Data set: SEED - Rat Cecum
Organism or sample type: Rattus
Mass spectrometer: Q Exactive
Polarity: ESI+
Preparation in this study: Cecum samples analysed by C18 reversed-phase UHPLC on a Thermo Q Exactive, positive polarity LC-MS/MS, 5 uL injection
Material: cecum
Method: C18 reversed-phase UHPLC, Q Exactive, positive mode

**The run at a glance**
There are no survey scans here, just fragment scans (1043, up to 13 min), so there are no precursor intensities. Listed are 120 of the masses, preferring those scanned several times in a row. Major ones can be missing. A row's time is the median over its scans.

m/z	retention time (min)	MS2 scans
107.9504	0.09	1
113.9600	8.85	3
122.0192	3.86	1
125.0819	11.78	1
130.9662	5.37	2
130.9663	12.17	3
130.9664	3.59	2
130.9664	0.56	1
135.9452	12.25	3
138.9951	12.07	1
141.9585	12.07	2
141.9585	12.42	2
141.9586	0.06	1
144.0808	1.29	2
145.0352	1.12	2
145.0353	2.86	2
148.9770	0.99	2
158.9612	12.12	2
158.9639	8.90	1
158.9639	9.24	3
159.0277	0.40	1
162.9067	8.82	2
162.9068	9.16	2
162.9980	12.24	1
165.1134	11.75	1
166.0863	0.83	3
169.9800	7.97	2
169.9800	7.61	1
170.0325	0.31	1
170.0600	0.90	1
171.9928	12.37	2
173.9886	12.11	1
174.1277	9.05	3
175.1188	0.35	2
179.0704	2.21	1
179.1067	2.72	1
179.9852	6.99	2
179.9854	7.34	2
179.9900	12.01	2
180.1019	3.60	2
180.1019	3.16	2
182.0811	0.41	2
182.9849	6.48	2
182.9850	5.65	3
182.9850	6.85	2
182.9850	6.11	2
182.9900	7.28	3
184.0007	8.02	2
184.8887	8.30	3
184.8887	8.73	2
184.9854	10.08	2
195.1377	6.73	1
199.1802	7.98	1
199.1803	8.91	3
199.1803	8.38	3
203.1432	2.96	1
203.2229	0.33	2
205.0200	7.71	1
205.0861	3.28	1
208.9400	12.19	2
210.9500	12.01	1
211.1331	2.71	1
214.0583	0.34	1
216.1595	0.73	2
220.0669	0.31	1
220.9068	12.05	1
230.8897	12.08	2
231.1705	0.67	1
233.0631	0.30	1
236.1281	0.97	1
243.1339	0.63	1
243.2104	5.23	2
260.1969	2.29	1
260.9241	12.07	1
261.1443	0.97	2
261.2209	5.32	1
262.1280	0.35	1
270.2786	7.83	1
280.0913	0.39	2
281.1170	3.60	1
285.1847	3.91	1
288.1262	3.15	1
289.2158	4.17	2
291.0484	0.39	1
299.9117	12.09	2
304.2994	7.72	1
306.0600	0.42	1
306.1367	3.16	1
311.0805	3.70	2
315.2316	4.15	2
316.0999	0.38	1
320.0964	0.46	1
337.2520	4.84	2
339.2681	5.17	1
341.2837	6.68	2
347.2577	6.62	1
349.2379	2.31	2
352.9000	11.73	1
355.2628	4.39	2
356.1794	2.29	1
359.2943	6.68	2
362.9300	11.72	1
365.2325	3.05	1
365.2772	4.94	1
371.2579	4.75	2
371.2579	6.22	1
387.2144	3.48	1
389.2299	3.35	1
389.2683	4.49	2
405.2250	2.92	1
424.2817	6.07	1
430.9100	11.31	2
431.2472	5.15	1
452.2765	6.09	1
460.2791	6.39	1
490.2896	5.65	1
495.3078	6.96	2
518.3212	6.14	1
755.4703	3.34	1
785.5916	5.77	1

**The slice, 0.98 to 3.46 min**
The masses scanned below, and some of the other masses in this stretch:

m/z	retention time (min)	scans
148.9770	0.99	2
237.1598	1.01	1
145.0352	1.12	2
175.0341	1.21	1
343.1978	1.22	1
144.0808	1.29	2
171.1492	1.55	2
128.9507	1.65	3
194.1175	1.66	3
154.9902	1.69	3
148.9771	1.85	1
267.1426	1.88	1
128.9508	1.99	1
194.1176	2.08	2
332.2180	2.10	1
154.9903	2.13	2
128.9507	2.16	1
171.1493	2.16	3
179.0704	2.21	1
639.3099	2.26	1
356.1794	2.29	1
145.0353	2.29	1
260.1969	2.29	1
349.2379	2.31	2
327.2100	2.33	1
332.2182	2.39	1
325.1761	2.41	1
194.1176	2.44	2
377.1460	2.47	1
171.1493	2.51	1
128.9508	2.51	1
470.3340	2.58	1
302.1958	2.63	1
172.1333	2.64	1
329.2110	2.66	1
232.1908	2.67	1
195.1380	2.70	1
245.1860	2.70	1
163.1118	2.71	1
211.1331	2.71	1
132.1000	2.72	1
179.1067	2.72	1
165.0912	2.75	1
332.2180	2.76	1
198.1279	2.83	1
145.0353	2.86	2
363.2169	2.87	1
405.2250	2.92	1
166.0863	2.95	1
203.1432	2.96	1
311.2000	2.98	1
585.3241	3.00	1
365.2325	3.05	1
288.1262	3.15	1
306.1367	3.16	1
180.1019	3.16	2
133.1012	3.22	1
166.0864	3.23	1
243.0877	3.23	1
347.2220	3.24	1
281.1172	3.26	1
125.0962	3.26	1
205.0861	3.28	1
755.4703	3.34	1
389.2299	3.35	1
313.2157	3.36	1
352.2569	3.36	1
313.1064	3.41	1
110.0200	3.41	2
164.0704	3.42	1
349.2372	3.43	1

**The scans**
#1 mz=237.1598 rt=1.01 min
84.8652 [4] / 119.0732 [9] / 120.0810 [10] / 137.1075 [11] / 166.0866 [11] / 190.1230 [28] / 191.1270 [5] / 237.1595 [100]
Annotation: The ion is C13H21N2O2+. This scan alone may not settle the call.

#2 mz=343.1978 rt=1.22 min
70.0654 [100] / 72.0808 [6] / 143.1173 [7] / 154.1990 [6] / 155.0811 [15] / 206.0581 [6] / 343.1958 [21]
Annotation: Ion C15H27N4O5+, likely [M+H]+ of C15H26N4O5; structure open. Likely class: Polypeptides. This scan alone may not settle the call.
Ranked candidates for C15H26N4O5 [M+H]+: CC(NC(=O)C1CCCN1C(=O)CNC(=O)C(N)C(C)C)C(=O)O (in silico): 19%; none of these: 81%

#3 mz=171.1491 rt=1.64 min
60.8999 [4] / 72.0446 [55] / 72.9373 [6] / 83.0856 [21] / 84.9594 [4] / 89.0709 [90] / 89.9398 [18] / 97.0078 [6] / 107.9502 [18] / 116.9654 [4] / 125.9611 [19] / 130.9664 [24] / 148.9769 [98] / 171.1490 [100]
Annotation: Tentative composition C9H19N2O+.

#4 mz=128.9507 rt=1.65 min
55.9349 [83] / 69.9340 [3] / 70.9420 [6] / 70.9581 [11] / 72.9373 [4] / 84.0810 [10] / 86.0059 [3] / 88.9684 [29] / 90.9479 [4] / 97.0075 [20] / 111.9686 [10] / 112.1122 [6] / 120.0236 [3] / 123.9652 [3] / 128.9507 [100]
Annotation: Reads as inorganic or metal-containing ion.

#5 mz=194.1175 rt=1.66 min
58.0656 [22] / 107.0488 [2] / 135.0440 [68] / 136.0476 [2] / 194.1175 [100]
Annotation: Tentatively (4-carboxyphenyl)methyl-trimethylazanium, C[N+](C)(C)Cc1ccc(C(=O)O)cc1 (C11H16NO2, [M]+).
Ranked candidates for C11H16NO2 [M]+: (4-carboxyphenyl)methyl-trimethylazanium, C[N+](C)(C)Cc1ccc(C(=O)O)cc1: 58%; (3-carboxyphenyl)methyl-trimethylazanium, C[N+](C)(C)Cc1cccc(C(=O)O)c1: 6%; none of these: 36%

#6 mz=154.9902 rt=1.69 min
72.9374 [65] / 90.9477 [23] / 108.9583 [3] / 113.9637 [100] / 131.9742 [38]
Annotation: Reads as inorganic or metal-containing ion.

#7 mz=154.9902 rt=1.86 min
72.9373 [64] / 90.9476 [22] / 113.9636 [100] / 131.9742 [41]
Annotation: Reads as inorganic or metal-containing ion.

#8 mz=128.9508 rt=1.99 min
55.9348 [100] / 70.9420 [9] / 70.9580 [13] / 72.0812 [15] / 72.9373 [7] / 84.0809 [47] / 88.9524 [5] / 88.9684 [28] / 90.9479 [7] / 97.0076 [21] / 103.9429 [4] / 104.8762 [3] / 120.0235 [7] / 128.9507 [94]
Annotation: Reads as inorganic or metal-containing ion.

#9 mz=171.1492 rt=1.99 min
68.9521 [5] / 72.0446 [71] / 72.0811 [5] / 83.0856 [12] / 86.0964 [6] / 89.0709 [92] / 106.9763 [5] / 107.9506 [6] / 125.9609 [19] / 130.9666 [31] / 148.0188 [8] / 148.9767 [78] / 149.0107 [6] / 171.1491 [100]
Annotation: Tentatively 3-Cyclohexyl-1,1-dimethylurea, CN(C)C(=O)NC1CCCCC1 (C9H18N2O, [M+H]+).
Ranked candidates for C9H18N2O [M+H]+: 3-Cyclohexyl-1,1-dimethylurea, CN(C)C(=O)NC1CCCCC1: 58%; none of these: 42%

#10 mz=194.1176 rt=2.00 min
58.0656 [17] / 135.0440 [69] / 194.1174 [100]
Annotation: Tentatively (4-carboxyphenyl)methyl-trimethylazanium, C[N+](C)(C)Cc1ccc(C(=O)O)cc1 (C11H16NO2, [M]+).
Ranked candidates for C11H16NO2 [M]+: (4-carboxyphenyl)methyl-trimethylazanium, C[N+](C)(C)Cc1ccc(C(=O)O)cc1: 58%; (3-carboxyphenyl)methyl-trimethylazanium, C[N+](C)(C)Cc1cccc(C(=O)O)c1: 6%; none of these: 36%

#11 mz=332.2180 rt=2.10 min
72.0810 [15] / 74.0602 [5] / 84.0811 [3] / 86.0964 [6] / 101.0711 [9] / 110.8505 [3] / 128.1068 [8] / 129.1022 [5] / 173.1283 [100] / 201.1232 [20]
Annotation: Ion C15H30N3O5+, likely [M+H]+ of C15H29N3O5; structure open. Likely class: Carboxylic acids and derivatives.
Ranked candidates for C15H29N3O5 [M+H]+: Thr-Val-Leu, CC(C)CC(NC(=O)C(NC(=O)C(N)C(C)O)C(C)C)C(=O)O: 21%; Thr-Val-Ile, CCC(C)C(NC(=O)C(NC(=O)C(N)C(C)O)C(C)C)C(=O)O: 9%; none of these: 70%

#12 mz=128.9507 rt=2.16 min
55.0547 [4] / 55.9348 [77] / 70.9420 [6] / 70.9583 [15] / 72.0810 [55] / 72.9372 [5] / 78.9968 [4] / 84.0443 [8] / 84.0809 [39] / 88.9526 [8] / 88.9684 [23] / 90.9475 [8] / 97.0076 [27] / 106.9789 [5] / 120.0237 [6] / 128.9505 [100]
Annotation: Reads as inorganic or metal-containing ion.

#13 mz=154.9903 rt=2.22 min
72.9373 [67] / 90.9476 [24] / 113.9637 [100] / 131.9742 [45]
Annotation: Reads as inorganic or metal-containing ion.

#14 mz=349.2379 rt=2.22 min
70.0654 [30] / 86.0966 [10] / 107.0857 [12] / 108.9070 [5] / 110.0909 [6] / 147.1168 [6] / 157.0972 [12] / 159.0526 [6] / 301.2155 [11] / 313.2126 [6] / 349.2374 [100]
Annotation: By mass alone: 157.0972 C7H13N2O2+, 147.1168 C11H15+, 107.0857 C8H11+, 86.0966 C5H12N+, 70.0654 C4H8N+. Possible markers: 86.0966 (leucine or isoleucine immonium), 70.0654 (proline immonium).

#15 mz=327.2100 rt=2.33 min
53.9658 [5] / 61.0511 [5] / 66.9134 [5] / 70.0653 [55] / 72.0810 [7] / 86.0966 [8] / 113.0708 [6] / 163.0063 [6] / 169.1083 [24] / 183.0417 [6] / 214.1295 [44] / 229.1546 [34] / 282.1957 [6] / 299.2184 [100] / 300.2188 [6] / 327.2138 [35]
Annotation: By mass alone: 113.0708 C5H9N2O+, 86.0966 C5H12N+, 72.0810 C4H10N+, 70.0653 C4H8N+. Possible markers: 70.0653 (proline immonium).

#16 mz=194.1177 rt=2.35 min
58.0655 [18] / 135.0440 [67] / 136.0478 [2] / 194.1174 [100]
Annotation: Tentatively (4-carboxyphenyl)methyl-trimethylazanium, C[N+](C)(C)Cc1ccc(C(=O)O)cc1 (C11H16NO2, [M]+).
Ranked candidates for C11H16NO2 [M]+: (4-carboxyphenyl)methyl-trimethylazanium, C[N+](C)(C)Cc1ccc(C(=O)O)cc1: 58%; (3-carboxyphenyl)methyl-trimethylazanium, C[N+](C)(C)Cc1cccc(C(=O)O)c1: 6%; none of these: 36%

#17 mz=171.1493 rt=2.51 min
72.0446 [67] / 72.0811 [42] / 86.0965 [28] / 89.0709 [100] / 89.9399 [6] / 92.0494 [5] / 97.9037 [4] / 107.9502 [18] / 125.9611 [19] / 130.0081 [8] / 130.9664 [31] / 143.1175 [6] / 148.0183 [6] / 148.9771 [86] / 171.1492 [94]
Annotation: Tentatively 3-Cyclohexyl-1,1-dimethylurea, CN(C)C(=O)NC1CCCCC1 (C9H18N2O, [M+H]+).
Ranked candidates for C9H18N2O [M+H]+: 3-Cyclohexyl-1,1-dimethylurea, CN(C)C(=O)NC1CCCCC1: 58%; none of these: 42%

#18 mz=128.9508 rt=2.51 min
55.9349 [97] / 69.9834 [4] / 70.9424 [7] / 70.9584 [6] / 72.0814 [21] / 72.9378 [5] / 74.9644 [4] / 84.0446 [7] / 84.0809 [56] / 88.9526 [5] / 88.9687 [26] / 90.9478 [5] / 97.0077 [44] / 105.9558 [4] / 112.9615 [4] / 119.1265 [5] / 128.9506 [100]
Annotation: Reads as inorganic or metal-containing ion.

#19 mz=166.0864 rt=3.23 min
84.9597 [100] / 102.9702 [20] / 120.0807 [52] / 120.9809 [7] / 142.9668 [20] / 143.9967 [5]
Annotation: The ion is C9H12NO2+. Some main peaks are unassigned, so the spectrum may be mixed.

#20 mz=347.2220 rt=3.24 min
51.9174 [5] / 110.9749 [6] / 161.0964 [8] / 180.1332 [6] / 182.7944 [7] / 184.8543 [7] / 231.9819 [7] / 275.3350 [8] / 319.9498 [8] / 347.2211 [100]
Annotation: Tentative composition C21H31O4+. This scan alone may not settle the call.

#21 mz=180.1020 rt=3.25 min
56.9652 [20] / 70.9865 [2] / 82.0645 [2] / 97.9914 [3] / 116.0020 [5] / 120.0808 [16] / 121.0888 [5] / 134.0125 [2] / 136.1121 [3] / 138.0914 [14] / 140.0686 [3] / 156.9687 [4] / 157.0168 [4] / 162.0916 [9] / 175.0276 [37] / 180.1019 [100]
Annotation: Tentative composition C10H14NO2+. This scan alone may not settle the call.

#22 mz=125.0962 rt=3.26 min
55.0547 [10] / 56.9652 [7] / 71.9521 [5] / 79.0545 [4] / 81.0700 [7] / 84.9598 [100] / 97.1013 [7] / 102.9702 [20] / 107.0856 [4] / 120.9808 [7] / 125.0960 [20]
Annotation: Ion C8H13O+, likely [M+H]+ of C8H12O; structure open. Some main peaks are unassigned, so the spectrum may be mixed.

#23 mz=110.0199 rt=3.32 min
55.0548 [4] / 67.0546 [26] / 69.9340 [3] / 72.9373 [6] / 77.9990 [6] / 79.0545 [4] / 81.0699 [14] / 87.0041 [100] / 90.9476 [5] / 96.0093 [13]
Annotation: Reads as inorganic or metal-containing ion. This scan alone may not settle the call.

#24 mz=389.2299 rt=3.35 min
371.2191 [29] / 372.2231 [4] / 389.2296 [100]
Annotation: Tentatively Arbaprostil, CCCCCC(C)(O)C=CC1C(O)CC(=O)C1CC=CCCCC(=O)O (C21H34O5, [M+Na]+).
Ranked candidates for C21H34O5 [M+Na]+: Arbaprostil, CCCCCC(C)(O)C=CC1C(O)CC(=O)C1CC=CCCCC(=O)O: 65%; Prostaglandin E2 methyl ester, CCCCCC(O)C=CC1C(O)CC(=O)C1CC=CCCCC(=O)OC: 4%; CCCCCC(O)C=CC1C(CCCCCCC(=O)O)=C(C=O)CC1O: 3%; none of these: 28%

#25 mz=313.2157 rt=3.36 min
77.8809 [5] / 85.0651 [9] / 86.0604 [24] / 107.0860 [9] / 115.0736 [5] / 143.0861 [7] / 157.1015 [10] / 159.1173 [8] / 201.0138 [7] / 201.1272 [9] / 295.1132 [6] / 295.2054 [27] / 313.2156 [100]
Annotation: Tentatively dydrogesterone, CC(=O)C1CCC2C3C=CC4=CC(=O)CCC4(C)C3CCC12C or a related isomer (C21H28O2, [M+H]+). Likely class: Steroids and steroid derivatives.
Ranked candidates for C21H28O2 [M+H]+: dydrogesterone, CC(=O)C1CCC2C3C=CC4=CC(=O)CCC4(C)C3CCC12C: 34%; CC(=O)C1CCC2C3CC4CC5(CCC(=O)C=C45)C3CCC12C: 10%; COC1=CC2=C(C)CC3C(=CCC4(C)C(=O)CCC34)C2(C)CC1: 4%; none of these: 52%

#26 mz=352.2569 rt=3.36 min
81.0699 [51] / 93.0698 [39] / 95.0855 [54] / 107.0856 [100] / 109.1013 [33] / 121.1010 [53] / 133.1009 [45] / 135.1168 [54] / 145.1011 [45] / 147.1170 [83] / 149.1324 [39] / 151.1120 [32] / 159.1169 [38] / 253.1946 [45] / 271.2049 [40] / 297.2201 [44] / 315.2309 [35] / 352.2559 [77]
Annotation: By mass alone: 147.1170 C11H15+, 135.1168 C10H15+, 121.1010 C9H13+, 107.0856 C8H11+, 95.0855 C7H11+.

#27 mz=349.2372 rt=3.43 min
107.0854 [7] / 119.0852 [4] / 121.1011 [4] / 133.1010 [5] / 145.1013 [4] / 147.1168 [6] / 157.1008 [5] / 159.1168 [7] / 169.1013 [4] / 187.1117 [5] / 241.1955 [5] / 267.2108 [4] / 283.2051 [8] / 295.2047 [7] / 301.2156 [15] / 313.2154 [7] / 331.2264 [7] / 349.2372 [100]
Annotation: Tentatively Alfadolone, CC12CC(=O)C3C(CCC4CC(O)CCC43C)C1CCC2C(=O)CO (C21H32O4, [M+H]+). Likely class: Steroids and steroid derivatives.
Ranked candidates for C21H32O4 [M+H]+: Alfadolone, CC12CC(=O)C3C(CCC4CC(O)CCC43C)C1CCC2C(=O)CO: 61%; CC(=O)C1(O)CCC2C3CCC4CC(O)CCC4(C)C3C(=O)CC21C: 7%; CC12CCCCC1CCC1C2C2CC3(C(O)O2)C(C(=O)CO)CCC13: 5%; CC12CCC(O)CC1CCC1C2C(=O)CC2(C)C1CCC(=O)C2(C)O: 4%; none of these: 23%

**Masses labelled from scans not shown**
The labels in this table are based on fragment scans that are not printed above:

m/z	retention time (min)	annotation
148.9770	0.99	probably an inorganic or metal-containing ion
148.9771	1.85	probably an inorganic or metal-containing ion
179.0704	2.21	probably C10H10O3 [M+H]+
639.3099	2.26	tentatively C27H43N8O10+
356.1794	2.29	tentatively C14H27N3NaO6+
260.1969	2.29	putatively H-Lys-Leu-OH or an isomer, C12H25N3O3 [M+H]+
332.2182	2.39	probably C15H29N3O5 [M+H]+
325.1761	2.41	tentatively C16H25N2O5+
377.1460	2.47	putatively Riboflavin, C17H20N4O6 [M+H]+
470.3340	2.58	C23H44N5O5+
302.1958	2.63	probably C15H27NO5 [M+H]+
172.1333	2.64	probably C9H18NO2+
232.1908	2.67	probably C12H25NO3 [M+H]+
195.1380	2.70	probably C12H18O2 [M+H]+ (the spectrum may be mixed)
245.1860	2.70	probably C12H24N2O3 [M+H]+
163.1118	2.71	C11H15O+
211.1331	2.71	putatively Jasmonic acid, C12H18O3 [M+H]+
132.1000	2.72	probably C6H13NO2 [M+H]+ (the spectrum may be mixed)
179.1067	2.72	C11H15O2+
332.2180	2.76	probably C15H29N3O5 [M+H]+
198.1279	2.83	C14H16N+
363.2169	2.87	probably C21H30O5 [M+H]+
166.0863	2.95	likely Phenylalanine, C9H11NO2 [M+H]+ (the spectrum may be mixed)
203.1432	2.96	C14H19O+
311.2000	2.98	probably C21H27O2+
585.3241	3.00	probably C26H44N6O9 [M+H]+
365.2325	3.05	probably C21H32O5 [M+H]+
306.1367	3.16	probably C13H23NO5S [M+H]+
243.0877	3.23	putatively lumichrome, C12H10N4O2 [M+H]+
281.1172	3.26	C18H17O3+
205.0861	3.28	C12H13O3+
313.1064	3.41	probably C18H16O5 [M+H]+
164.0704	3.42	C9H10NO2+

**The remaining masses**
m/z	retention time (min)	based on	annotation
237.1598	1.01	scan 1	probably C13H21N2O2+
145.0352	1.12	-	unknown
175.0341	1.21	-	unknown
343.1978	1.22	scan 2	probably C15H26N4O5 [M+H]+
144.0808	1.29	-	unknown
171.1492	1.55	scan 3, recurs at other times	tentatively C9H19N2O+ (perhaps background, or a peak's tail)
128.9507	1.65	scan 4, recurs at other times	probably an inorganic or metal-containing ion (perhaps background, or a peak's tail)
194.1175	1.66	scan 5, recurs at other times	tentatively (4-carboxyphenyl)methyl-trimethylazanium, C11H16NO2 [M]+, usually a lab contaminant (perhaps background, or a peak's tail)
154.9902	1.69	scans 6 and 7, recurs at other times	probably an inorganic or metal-containing ion (perhaps background, or a peak's tail)
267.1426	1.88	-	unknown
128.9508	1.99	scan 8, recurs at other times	probably an inorganic or metal-containing ion (perhaps background, or a peak's tail)
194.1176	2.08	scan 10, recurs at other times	tentatively (4-carboxyphenyl)methyl-trimethylazanium, C11H16NO2 [M]+, usually a lab contaminant (perhaps background, or a peak's tail)
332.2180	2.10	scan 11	probably C15H29N3O5 [M+H]+
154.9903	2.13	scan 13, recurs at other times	probably an inorganic or metal-containing ion (perhaps background, or a peak's tail)
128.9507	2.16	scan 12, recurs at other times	probably an inorganic or metal-containing ion (perhaps background, or a peak's tail)
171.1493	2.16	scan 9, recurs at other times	tentatively 3-Cyclohexyl-1,1-dimethylurea, C9H18N2O [M+H]+ (perhaps background, or a peak's tail)
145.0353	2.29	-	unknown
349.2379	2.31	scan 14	unknown
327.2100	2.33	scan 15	unknown
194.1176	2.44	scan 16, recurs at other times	tentatively (4-carboxyphenyl)methyl-trimethylazanium, C11H16NO2 [M]+, usually a lab contaminant (perhaps background, or a peak's tail)
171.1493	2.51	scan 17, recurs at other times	tentatively 3-Cyclohexyl-1,1-dimethylurea, C9H18N2O [M+H]+ (perhaps background, or a peak's tail)
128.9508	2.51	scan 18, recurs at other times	probably an inorganic or metal-containing ion (perhaps background, or a peak's tail)
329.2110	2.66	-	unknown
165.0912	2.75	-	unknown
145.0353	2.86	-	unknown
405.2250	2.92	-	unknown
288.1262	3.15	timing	probably [M+H-H2O]+ of the molecule that gives 306.1367 (C13H23NO5S)
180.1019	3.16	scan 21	tentatively C10H14NO2+
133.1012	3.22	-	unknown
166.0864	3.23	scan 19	probably C9H12NO2+ (the spectrum may be mixed)
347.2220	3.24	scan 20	tentatively C21H31O4+
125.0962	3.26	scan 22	probably C8H12O [M+H]+ (the spectrum may be mixed)
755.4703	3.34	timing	probably [2M+Na]+ of the molecule that gives 389.2299 (tentatively Arbaprostil)
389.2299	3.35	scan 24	tentatively Arbaprostil, C21H34O5 [M+Na]+
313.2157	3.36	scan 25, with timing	tentatively dydrogesterone or an isomer, C21H28O2 [M+H]+, though it may just be [M+H-2H2O]+ of the molecule that gives 349.2372 (tentatively Alfadolone)
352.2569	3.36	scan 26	unknown
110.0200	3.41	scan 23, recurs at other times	probably an inorganic or metal-containing ion (perhaps background, or a peak's tail)
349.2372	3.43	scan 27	tentatively Alfadolone, C21H32O4 [M+H]+

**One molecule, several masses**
- At 3.16 min, 2 masses probably come from one molecule, C13H23NO5S: 306.1367 [M+H]+ and 288.1262 [M+H-H2O]+.
- At 3.35 min, 2 masses probably come from one molecule, tentatively Arbaprostil (C21H34O5): 389.2299 [M+Na]+ and 755.4703 [2M+Na]+.